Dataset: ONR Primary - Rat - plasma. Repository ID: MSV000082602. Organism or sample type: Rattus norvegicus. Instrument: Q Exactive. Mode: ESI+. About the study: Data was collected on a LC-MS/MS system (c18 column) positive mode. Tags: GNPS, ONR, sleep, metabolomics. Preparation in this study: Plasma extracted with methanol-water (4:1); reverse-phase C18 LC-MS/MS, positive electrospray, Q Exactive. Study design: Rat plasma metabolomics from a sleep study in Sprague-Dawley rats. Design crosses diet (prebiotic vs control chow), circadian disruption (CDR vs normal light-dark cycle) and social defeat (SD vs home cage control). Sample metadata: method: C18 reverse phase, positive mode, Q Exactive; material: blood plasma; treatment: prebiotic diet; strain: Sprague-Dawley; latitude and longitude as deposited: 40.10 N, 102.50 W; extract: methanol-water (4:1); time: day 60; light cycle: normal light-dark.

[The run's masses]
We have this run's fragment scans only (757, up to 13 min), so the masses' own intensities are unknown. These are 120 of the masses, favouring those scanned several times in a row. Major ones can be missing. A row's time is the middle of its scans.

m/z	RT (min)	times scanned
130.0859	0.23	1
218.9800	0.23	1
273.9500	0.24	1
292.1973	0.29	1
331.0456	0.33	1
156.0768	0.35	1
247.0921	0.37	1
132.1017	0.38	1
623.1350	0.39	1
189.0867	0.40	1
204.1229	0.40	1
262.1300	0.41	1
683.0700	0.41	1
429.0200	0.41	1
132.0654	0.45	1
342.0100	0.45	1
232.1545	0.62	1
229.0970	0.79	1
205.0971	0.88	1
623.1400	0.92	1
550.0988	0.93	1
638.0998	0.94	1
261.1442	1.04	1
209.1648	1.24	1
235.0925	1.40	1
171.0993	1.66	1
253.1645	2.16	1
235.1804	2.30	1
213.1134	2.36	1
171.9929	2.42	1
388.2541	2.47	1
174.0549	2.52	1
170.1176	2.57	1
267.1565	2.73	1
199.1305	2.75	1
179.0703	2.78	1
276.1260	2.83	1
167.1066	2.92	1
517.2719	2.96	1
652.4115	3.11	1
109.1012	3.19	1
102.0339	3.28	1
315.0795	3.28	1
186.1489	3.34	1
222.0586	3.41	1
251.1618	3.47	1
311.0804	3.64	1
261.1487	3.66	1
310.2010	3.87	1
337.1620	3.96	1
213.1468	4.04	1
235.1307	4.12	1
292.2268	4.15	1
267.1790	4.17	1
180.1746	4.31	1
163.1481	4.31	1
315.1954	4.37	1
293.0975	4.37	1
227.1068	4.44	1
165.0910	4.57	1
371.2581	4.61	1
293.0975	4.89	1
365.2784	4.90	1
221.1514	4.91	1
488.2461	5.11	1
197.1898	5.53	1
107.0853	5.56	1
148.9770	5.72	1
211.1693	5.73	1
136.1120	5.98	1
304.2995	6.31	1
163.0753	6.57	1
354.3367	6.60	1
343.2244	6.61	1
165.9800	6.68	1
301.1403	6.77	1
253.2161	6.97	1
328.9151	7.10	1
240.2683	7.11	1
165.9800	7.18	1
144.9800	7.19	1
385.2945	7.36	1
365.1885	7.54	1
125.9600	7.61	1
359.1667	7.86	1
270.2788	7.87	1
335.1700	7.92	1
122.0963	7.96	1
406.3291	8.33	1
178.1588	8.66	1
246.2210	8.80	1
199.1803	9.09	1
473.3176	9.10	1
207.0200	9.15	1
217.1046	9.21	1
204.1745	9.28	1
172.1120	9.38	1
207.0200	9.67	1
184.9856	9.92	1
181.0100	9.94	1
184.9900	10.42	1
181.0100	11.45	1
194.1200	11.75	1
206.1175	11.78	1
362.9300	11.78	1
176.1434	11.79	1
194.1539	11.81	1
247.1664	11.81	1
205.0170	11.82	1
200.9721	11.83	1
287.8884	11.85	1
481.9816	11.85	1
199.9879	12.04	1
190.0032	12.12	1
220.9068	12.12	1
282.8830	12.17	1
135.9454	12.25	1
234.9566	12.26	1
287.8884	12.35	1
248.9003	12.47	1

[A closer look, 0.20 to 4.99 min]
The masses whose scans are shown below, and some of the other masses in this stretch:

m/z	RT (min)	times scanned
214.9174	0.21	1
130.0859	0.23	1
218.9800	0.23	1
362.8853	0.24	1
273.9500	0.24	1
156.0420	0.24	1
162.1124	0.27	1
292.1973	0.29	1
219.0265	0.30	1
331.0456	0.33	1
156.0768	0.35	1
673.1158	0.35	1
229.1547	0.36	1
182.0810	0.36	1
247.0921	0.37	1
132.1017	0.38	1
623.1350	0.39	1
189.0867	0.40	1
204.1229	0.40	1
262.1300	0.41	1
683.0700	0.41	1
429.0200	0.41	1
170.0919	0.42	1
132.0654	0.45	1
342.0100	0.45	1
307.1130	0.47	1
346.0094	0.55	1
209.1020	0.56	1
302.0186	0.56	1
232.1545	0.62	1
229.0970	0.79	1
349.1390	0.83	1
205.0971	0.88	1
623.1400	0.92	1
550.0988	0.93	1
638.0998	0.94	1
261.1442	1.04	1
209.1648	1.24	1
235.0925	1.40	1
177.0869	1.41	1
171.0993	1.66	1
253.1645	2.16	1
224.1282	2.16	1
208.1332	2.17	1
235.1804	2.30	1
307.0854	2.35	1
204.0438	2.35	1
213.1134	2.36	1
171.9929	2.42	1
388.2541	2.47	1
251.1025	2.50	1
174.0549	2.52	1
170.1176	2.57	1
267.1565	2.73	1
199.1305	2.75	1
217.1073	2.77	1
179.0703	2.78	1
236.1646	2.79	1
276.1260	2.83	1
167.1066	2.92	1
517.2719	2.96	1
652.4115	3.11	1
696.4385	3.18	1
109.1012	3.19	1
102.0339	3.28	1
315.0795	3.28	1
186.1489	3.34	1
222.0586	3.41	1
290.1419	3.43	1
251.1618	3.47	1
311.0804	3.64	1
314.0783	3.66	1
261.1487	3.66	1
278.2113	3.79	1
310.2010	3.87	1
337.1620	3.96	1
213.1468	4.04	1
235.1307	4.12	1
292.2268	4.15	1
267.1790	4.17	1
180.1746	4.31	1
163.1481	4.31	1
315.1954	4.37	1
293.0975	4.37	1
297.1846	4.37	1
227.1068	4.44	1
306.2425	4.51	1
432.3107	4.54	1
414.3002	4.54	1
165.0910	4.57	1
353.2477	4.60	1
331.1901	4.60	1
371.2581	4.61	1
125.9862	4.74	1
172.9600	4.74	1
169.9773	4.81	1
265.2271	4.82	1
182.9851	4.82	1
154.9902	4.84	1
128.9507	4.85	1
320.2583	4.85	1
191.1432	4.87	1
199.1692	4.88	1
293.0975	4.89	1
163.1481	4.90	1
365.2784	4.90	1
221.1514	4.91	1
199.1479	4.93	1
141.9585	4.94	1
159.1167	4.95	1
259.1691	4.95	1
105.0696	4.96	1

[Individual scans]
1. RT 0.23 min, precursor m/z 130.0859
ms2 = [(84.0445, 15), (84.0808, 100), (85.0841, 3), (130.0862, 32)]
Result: Fragments: 84.0808 C5H10N+, 84.0445 C4H6NO+. Composition C6H12NO2+; not identified further. Likely class: Carboxylic acids and derivatives.

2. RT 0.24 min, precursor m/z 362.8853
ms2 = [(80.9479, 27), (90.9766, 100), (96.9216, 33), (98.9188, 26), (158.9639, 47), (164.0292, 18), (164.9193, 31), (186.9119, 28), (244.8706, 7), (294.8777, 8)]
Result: Reads as inorganic or metal-containing ion.

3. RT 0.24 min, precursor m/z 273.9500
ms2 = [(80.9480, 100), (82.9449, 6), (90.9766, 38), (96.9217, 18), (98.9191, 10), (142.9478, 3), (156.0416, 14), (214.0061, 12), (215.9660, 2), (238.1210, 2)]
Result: Reads as inorganic or metal-containing ion.

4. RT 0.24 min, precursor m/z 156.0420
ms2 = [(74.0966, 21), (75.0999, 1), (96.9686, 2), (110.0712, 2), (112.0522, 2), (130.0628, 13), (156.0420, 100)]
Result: Reads as inorganic or metal-containing ion. A better scan would help confirm this.

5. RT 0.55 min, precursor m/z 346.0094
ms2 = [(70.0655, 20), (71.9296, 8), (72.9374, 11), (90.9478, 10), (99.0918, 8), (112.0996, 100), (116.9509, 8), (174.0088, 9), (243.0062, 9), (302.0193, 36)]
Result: Probably not a sample metabolite as such: iron adduct ion, FeC10H14N2O8+.

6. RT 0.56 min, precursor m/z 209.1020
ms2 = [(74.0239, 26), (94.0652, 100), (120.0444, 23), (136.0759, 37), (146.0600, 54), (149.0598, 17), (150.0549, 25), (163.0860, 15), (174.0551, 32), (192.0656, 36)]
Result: Ion formula probably C8H17O6+. This ion alone may not settle the call. Some main peaks are unassigned, so the spectrum may be mixed.

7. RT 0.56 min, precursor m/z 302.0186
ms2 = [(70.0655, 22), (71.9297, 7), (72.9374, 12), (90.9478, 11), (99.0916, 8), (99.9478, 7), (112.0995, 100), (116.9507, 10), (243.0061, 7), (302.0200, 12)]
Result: By mass alone: 99.0916 C5H11N2+, 70.0655 C4H8N+. Often a marker: 70.0655 (proline immonium); isomers are possible. Formula: undetermined. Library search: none.

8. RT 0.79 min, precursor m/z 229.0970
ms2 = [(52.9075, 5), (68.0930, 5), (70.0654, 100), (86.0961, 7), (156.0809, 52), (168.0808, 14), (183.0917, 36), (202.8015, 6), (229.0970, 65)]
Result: Fragment formulas: 156.0809 C11H10N+, 70.0654 C4H8N+. Composition C13H13N2O2+; not identified further.

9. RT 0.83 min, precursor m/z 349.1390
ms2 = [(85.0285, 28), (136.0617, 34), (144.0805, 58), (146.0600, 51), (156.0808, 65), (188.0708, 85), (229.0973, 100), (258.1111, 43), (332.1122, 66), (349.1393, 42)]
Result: Composition C17H21N2O6+; not identified further.

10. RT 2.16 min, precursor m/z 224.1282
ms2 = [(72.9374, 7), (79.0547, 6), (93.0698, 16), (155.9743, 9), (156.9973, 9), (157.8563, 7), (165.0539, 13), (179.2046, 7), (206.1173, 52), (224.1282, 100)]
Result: Composition C12H18NO3+; not identified further.

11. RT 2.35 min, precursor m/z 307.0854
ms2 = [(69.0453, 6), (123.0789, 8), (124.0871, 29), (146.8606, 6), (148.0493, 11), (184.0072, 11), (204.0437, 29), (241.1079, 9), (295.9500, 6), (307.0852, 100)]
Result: Assigned product ions: 204.0437 C6H10N3O3S+, 184.0072 C7H6NO3S+, 124.0871 C6H10N3+. C13H15N4O3S+; most likely C13H14N4O3S as [M+H]+. No structure assigned. Likely class: Benzene and substituted derivatives.
Candidates for C13H14N4O3S [M+H]+, with the chance of each: Cc1cc(C)nc(NS(=O)(=O)c2ccc(NC=O)cc2)n1 (45%) | formylsulfamethin, Cc1cc(NS(=O)(=O)c2ccc(NC=O)cc2)nc(C)n1 (11%) | C=Nc1ccc(S(=O)(=O)Nc2nc(C)cc(C)n2)cc1O (in silico) (3%) | other (41%)

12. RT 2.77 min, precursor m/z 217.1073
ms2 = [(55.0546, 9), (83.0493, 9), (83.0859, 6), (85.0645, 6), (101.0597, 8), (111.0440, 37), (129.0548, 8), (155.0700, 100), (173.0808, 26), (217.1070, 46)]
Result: Composition C10H17O5+; not identified further.

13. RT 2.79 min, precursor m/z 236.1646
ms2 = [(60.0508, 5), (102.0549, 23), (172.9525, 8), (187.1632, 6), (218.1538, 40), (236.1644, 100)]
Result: Peaks explained: 218.1538 C14H20NO+, 102.0549 C4H8NO2+. Composition C14H22NO2+; not identified further.
Candidates for C14H21NO2 [M+H]+, with the chance of each: N,O-Didesmethyltramadol, CNCC1CCCCC1(O)c1cccc(O)c1 (21%) | other (79%)

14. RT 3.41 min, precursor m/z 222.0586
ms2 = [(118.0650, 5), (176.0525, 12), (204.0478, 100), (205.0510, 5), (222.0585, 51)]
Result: Assigned ions: 204.0478 C11H10NOS+, 176.0525 C10H10NS+, 118.0650 C8H8N+. Composition C11H12NO2S+; not identified further.
Candidates for C11H11NO2S [M+H]+, with the chance of each: 4-(1,3-benzothiazol-2-yl)butanoic acid, O=C(O)CCCc1nc2ccccc2s1 (25%) | other (75%)

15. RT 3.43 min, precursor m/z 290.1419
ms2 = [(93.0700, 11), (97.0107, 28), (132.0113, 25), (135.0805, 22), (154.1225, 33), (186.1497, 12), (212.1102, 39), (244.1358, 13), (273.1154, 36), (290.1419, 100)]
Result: Peaks explained: 273.1154 C13H21O4S+, 212.1102 C11H18NOS+, 154.1225 C9H16NO+. C13H24NO4S+; most likely C13H23NO4S as [M+H]+. No structure assigned. Likely class: Carboxylic acids and derivatives.
Candidates for C13H23NO4S [M+H]+, with the chance of each: COC(=O)CCCCCCCC1NC(C(=O)O)CS1 (in silico) (19%) | other (81%)

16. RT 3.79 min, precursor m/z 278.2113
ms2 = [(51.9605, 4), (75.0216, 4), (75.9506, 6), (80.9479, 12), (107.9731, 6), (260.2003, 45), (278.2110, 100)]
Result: Composition C17H28NO2+; not identified further.
Candidates for C17H27NO2 [M+H]+, with the chance of each: CC1CC(O)C23CC4CN(C)CCC4C2C(=O)CC3C1 (9%) | CC1CC2CC(=O)C3CCCN4CCCCC23C4(O)C1 (4%) | other (87%)

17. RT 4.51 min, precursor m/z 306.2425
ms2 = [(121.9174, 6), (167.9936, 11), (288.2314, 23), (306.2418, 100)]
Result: Composition C19H32NO2+; not identified further.

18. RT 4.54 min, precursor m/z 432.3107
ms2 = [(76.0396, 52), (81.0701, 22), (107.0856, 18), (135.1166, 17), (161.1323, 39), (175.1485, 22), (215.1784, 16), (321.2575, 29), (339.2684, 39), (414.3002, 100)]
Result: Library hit: Glycoursodeoxycholic acid; C26H43NO5; [M+H-H2O]+; CC(CCC(=O)NCC(=O)O)C1CCC2C3C(O)CC4CC(O)CCC4(C)C3CCC12C. A positional isomer or stereoisomer could give the same spectrum.

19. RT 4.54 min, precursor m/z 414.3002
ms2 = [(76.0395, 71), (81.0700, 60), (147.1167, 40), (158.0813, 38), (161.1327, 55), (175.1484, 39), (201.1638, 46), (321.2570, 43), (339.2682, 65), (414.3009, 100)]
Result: Elutes with scan 18, and the two masses fit one molecule, C26H43NO5, as [M+H-H2O]+ there and [M+H-2H2O]+ here. So this ion is probably C26H40NO3+.

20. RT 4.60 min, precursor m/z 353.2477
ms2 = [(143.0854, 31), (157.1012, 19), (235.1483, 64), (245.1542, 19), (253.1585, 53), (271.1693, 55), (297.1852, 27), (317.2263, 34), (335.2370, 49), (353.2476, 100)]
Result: Assigned ions: 335.2370 C24H31O+, 317.2263 C24H29+, 271.1693 C18H23O2+, 253.1585 C18H21O+, 235.1483 C18H19+, 143.0854 C11H11+. Composition C24H33O2+; not identified further. Likely class: Steroids and steroid derivatives.

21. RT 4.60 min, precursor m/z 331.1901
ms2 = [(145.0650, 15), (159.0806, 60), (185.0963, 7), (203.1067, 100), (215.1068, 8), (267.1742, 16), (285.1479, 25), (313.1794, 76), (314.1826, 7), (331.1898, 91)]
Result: Fragments: 313.1794 C20H25O3+, 285.1479 C18H21O3+, 267.1742 C19H23O+, 203.1067 C13H15O2+, 159.0806 C11H11O+, 145.0650 C10H9O+. Composition C20H27O4+; not identified further. Likely class: Prenol lipids.

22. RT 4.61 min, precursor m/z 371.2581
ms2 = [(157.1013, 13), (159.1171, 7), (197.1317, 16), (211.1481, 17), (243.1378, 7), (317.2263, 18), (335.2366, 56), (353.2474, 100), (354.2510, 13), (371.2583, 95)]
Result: Fragments: 353.2474 C24H33O2+, 335.2366 C24H31O+, 317.2263 C24H29+, 211.1481 C16H19+, 197.1317 C15H17+, 157.1013 C12H13+. Level 3: related to the [M+H-H2O]+ ion of 12-Ketolithocholic acid, CC(CCC(=O)O)C1CCC2C3CCC4CC(O)CCC4(C)C3CC(=O)C12C, with -H2 (-2.0157 Da). 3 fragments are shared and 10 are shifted. That gives C24H35O3+. The link is tentative.

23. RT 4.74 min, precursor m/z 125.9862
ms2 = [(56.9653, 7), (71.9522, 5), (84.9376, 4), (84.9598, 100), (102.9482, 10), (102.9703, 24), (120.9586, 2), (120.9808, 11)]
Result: Reads as inorganic or metal-containing ion.

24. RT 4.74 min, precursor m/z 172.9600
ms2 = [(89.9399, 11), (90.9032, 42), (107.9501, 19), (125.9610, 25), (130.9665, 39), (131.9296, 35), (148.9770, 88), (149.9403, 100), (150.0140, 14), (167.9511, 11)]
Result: Reads as inorganic or metal-containing ion.

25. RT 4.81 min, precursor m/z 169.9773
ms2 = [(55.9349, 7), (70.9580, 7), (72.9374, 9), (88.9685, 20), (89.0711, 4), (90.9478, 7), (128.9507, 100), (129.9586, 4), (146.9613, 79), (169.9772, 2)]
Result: Reads as inorganic or metal-containing ion.

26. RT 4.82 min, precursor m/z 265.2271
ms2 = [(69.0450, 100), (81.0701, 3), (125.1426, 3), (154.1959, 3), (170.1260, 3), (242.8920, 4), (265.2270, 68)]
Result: Ion formula probably C16H29N2O+.

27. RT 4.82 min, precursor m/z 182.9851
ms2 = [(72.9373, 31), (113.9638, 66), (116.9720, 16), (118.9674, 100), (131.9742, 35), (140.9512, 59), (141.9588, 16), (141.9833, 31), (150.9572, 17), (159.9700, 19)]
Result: Reads as inorganic or metal-containing ion.

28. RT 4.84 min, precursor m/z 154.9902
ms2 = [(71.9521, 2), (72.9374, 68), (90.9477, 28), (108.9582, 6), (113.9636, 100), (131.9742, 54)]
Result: Reads as inorganic or metal-containing ion.

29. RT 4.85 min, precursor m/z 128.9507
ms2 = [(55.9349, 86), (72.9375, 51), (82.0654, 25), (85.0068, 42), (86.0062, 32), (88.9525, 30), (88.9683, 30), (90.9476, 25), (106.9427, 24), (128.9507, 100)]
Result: Reads as inorganic or metal-containing ion.

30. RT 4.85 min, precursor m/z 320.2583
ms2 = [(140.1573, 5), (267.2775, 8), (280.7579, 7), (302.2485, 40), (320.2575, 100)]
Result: Precursor loses H2O to 302.2485. C20H34NO2+; most likely C20H33NO2 as [M+H]+. No structure assigned.
Candidates for C20H33NO2 [M+H]+, with the chance of each: CC(O)C1CCC2C3CCC4NC(=O)CCC4(C)C3CCC12C (9%) | CC12CCCC1C1C(CC2)C2(C)CCC(=O)NC2C(O)C1(C)C (3%) | other (88%)

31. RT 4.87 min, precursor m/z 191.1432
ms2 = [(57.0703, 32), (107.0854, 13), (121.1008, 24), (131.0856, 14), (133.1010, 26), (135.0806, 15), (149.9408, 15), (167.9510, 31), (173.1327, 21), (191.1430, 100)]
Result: Precursor loses H2O to 173.1327, C4H8 to 135.0806. Peaks explained: 133.1010 C10H13+, 121.1008 C9H13+, 57.0703 C4H9+. C13H19O+; most likely C13H18O as [M+H]+. No structure assigned.
Candidates for C13H18O [M+H]+, with the chance of each: 2-tert-butyl-4,6-dimethylbenzaldehyde, Cc1cc(C)c(C=O)c(C(C)(C)C)c1 (6%) | 2-tert-butyl-4,5-dimethylbenzaldehyde, Cc1cc(C=O)c(C(C)(C)C)cc1C (5%) | other (89%)

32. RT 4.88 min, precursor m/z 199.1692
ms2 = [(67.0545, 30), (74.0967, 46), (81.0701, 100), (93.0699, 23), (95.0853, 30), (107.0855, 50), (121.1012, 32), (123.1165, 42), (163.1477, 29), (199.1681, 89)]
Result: Precursor loses 2 H2O to 163.1477. Peaks explained: 107.0855 C8H11+, 81.0701 C6H9+. C12H23O2+; most likely C12H22O2 as [M+H]+. No structure assigned.

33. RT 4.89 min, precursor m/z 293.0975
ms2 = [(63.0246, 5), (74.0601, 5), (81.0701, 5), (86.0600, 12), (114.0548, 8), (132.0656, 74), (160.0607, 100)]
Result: [M+H]+ of C10H16N2O8; best candidate, uncertain: EDTA, O=C(O)CN(CCN(CC(=O)O)CC(=O)O)CC(=O)O.
Candidates for C10H16N2O8 [M+H]+, with the chance of each: EDTA, O=C(O)CN(CCN(CC(=O)O)CC(=O)O)CC(=O)O (65%) | other (35%)

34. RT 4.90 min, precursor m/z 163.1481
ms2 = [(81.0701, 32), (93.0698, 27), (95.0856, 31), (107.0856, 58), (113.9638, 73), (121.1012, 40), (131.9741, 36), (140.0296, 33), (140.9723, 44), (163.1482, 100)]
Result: Comes out with scan 32, and together they fit one molecule, C12H22O2, as [M+H]+ there and [M+H-2H2O]+ here. The ion is then C12H19+.

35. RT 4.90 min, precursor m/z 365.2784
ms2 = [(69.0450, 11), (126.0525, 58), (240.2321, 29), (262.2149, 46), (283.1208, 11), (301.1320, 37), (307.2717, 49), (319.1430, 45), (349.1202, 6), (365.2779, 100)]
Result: Peaks explained: 307.2717 C17H36N2NaO+, 262.2149 C15H29NNaO+, 240.2321 C15H30NO+, 126.0525 C4H9NNaO2+, 69.0450 C3H5N2+. Likely Lauramidopropyl betaine, CCCCCCCCCCCC(=O)NCCC[N+](C)(C)CC(=O)[O-] or a close isomer (C19H38N2O3, [M+Na]+). Likely class: Carboxylic acids and derivatives.

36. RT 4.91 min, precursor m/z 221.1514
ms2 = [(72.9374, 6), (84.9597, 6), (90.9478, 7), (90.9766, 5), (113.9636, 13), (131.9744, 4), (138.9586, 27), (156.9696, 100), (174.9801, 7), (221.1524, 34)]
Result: Elutes with scan 32, and together they fit one molecule, C12H22O2, as [M+H]+ there and [M+Na]+ here. The ion is then C12H22NaO2+.

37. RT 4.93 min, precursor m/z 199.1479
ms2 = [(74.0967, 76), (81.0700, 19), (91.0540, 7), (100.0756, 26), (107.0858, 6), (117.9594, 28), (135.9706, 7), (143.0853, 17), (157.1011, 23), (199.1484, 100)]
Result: Precursor loses C3H6 to 157.1011, C4H8 to 143.0853. Fragments: 157.1011 C12H13+, 143.0853 C11H11+, 81.0700 C6H9+. Ion formula probably C15H19+.

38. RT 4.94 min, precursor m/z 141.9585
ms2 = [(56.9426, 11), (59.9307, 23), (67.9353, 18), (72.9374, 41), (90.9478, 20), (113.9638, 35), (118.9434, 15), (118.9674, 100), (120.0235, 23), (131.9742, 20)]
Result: Reads as inorganic or metal-containing ion.

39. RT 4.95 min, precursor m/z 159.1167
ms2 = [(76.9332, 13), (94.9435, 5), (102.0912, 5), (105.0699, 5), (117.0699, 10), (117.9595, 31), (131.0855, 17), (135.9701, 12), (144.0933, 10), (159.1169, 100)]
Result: Precursor loses C2H4 to 131.0855, C3H6 to 117.0699. Composition C12H15+; not identified further. A better scan would help confirm this.

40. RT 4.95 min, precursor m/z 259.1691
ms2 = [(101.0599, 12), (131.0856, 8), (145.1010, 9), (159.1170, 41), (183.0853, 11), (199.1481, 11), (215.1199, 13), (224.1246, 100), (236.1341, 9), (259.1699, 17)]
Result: Precursor loses C2H4O2 to 199.1481. Fragments: 199.1481 C15H19+, 159.1170 C12H15+, 145.1010 C11H13+, 131.0856 C10H11+, 101.0599 C5H9O2+. Composition C17H23O2+; not identified further. Some main peaks are unassigned, so the spectrum may be mixed.

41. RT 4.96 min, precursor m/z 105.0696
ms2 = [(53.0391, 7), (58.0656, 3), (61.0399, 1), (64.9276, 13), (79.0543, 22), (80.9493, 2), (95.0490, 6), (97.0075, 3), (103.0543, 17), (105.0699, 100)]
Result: Composition C8H9+; not identified further. A better scan would help confirm this.

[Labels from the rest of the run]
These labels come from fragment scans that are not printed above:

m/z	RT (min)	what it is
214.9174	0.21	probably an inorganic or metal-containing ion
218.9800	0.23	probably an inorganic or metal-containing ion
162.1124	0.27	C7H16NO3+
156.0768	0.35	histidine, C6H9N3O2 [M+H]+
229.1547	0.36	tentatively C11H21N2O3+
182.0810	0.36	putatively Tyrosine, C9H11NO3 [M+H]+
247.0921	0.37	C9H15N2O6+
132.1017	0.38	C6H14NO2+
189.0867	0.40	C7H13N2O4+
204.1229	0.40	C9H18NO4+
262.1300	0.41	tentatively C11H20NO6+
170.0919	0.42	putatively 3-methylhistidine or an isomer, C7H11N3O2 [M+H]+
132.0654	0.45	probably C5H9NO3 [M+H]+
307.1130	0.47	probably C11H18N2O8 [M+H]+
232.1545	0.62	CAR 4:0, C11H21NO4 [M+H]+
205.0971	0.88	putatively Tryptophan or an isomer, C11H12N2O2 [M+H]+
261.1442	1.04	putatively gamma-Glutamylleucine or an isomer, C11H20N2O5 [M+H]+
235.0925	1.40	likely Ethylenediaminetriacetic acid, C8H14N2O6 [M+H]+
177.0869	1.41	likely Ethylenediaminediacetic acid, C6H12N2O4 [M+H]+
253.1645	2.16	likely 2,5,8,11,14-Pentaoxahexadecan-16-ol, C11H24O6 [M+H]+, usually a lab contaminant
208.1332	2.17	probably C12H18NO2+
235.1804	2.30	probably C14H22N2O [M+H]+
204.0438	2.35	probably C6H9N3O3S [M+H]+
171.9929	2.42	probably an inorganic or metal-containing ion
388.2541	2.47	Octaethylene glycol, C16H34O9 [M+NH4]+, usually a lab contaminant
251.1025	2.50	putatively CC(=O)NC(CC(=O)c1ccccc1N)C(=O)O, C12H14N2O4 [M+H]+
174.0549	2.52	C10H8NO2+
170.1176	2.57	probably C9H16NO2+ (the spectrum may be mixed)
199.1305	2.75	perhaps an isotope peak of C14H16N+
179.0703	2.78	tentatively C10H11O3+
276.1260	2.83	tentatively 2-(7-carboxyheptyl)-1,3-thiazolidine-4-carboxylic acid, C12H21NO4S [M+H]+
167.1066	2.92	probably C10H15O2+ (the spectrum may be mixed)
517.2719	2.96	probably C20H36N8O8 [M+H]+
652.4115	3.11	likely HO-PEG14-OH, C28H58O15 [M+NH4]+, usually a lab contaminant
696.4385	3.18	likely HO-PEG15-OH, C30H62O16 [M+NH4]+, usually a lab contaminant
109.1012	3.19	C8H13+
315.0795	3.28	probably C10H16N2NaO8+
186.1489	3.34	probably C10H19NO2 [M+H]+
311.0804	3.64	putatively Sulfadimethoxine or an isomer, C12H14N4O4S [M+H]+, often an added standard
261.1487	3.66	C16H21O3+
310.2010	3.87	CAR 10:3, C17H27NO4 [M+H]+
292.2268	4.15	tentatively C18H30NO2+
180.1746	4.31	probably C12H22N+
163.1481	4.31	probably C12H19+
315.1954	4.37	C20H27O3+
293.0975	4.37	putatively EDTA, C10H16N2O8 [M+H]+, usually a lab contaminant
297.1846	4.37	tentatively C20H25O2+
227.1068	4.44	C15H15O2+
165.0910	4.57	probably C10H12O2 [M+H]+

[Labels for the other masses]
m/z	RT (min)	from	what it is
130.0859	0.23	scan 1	C6H12NO2+
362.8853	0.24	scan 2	probably an inorganic or metal-containing ion
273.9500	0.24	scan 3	probably an inorganic or metal-containing ion
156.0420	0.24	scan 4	probably an inorganic or metal-containing ion
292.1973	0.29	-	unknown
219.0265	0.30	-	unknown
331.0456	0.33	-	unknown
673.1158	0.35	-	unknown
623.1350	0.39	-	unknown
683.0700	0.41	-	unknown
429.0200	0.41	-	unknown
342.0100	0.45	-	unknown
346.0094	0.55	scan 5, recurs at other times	probably an iron adduct ion (perhaps background, or a peak's tail)
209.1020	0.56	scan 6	tentatively C8H17O6+ (the spectrum may be mixed)
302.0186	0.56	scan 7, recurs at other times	unknown (perhaps background, or a peak's tail)
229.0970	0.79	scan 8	C13H13N2O2+
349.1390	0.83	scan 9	C17H21N2O6+
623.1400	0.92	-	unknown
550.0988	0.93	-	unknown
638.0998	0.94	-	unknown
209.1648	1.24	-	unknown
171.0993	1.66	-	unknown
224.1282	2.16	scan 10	C12H18NO3+
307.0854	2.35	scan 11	probably C13H14N4O3S [M+H]+
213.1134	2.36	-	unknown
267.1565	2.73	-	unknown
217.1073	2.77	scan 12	C10H17O5+
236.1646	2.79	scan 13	C14H22NO2+
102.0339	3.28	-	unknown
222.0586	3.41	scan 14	C11H12NO2S+
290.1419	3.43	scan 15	probably C13H23NO4S [M+H]+
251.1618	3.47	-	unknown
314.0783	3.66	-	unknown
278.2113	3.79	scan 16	C17H28NO2+
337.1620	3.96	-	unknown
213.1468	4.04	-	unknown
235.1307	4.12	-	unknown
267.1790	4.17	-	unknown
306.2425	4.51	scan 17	C19H32NO2+
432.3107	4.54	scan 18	putatively Glycoursodeoxycholic acid, C26H43NO5 [M+H-H2O]+
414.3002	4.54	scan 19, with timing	probably [M+H-2H2O]+ of the molecule that gives 432.3107 (putatively Glycoursodeoxycholic acid)
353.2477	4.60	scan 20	C24H33O2+
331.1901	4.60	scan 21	C20H27O4+
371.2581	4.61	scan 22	C24H35O3+
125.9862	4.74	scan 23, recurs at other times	probably an inorganic or metal-containing ion (perhaps background, or a peak's tail)
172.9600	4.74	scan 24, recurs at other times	probably an inorganic or metal-containing ion (perhaps background, or a peak's tail)
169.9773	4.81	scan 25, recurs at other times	probably an inorganic or metal-containing ion (perhaps background, or a peak's tail)
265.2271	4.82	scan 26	tentatively C16H29N2O+
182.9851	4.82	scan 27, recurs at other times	probably an inorganic or metal-containing ion (perhaps background, or a peak's tail)
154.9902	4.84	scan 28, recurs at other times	probably an inorganic or metal-containing ion (perhaps background, or a peak's tail)
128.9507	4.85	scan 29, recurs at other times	probably an inorganic or metal-containing ion (perhaps background, or a peak's tail)
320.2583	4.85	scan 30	probably C20H33NO2 [M+H]+
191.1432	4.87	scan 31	probably C13H18O [M+H]+
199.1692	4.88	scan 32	probably C12H22O2 [M+H]+
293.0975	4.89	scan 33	tentatively EDTA, C10H16N2O8 [M+H]+, usually a lab contaminant
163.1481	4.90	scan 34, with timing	probably [M+H-2H2O]+ of the molecule that gives 199.1692 (C12H22O2)
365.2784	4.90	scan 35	likely Lauramidopropyl betaine or an isomer, C19H38N2O3 [M+Na]+, usually a lab contaminant
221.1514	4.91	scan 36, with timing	probably [M+Na]+ of the molecule that gives 199.1692 (C12H22O2)
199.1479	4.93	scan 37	tentatively C15H19+
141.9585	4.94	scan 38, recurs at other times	probably an inorganic or metal-containing ion (perhaps background, or a peak's tail)
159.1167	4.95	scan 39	probably C12H15+
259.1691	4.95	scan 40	probably C17H23O2+ (the spectrum may be mixed)
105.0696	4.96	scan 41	probably C8H9+

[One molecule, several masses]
- At 4.54 min, 2 masses probably come from one molecule, putatively Glycoursodeoxycholic acid (C26H43NO5): 432.3107 [M+H-H2O]+ and 414.3002 [M+H-2H2O]+.
- At 4.88 min, 3 masses probably come from one molecule, C12H22O2: 199.1692 [M+H]+, 221.1514 [M+Na]+ and 163.1481 [M+H-2H2O]+.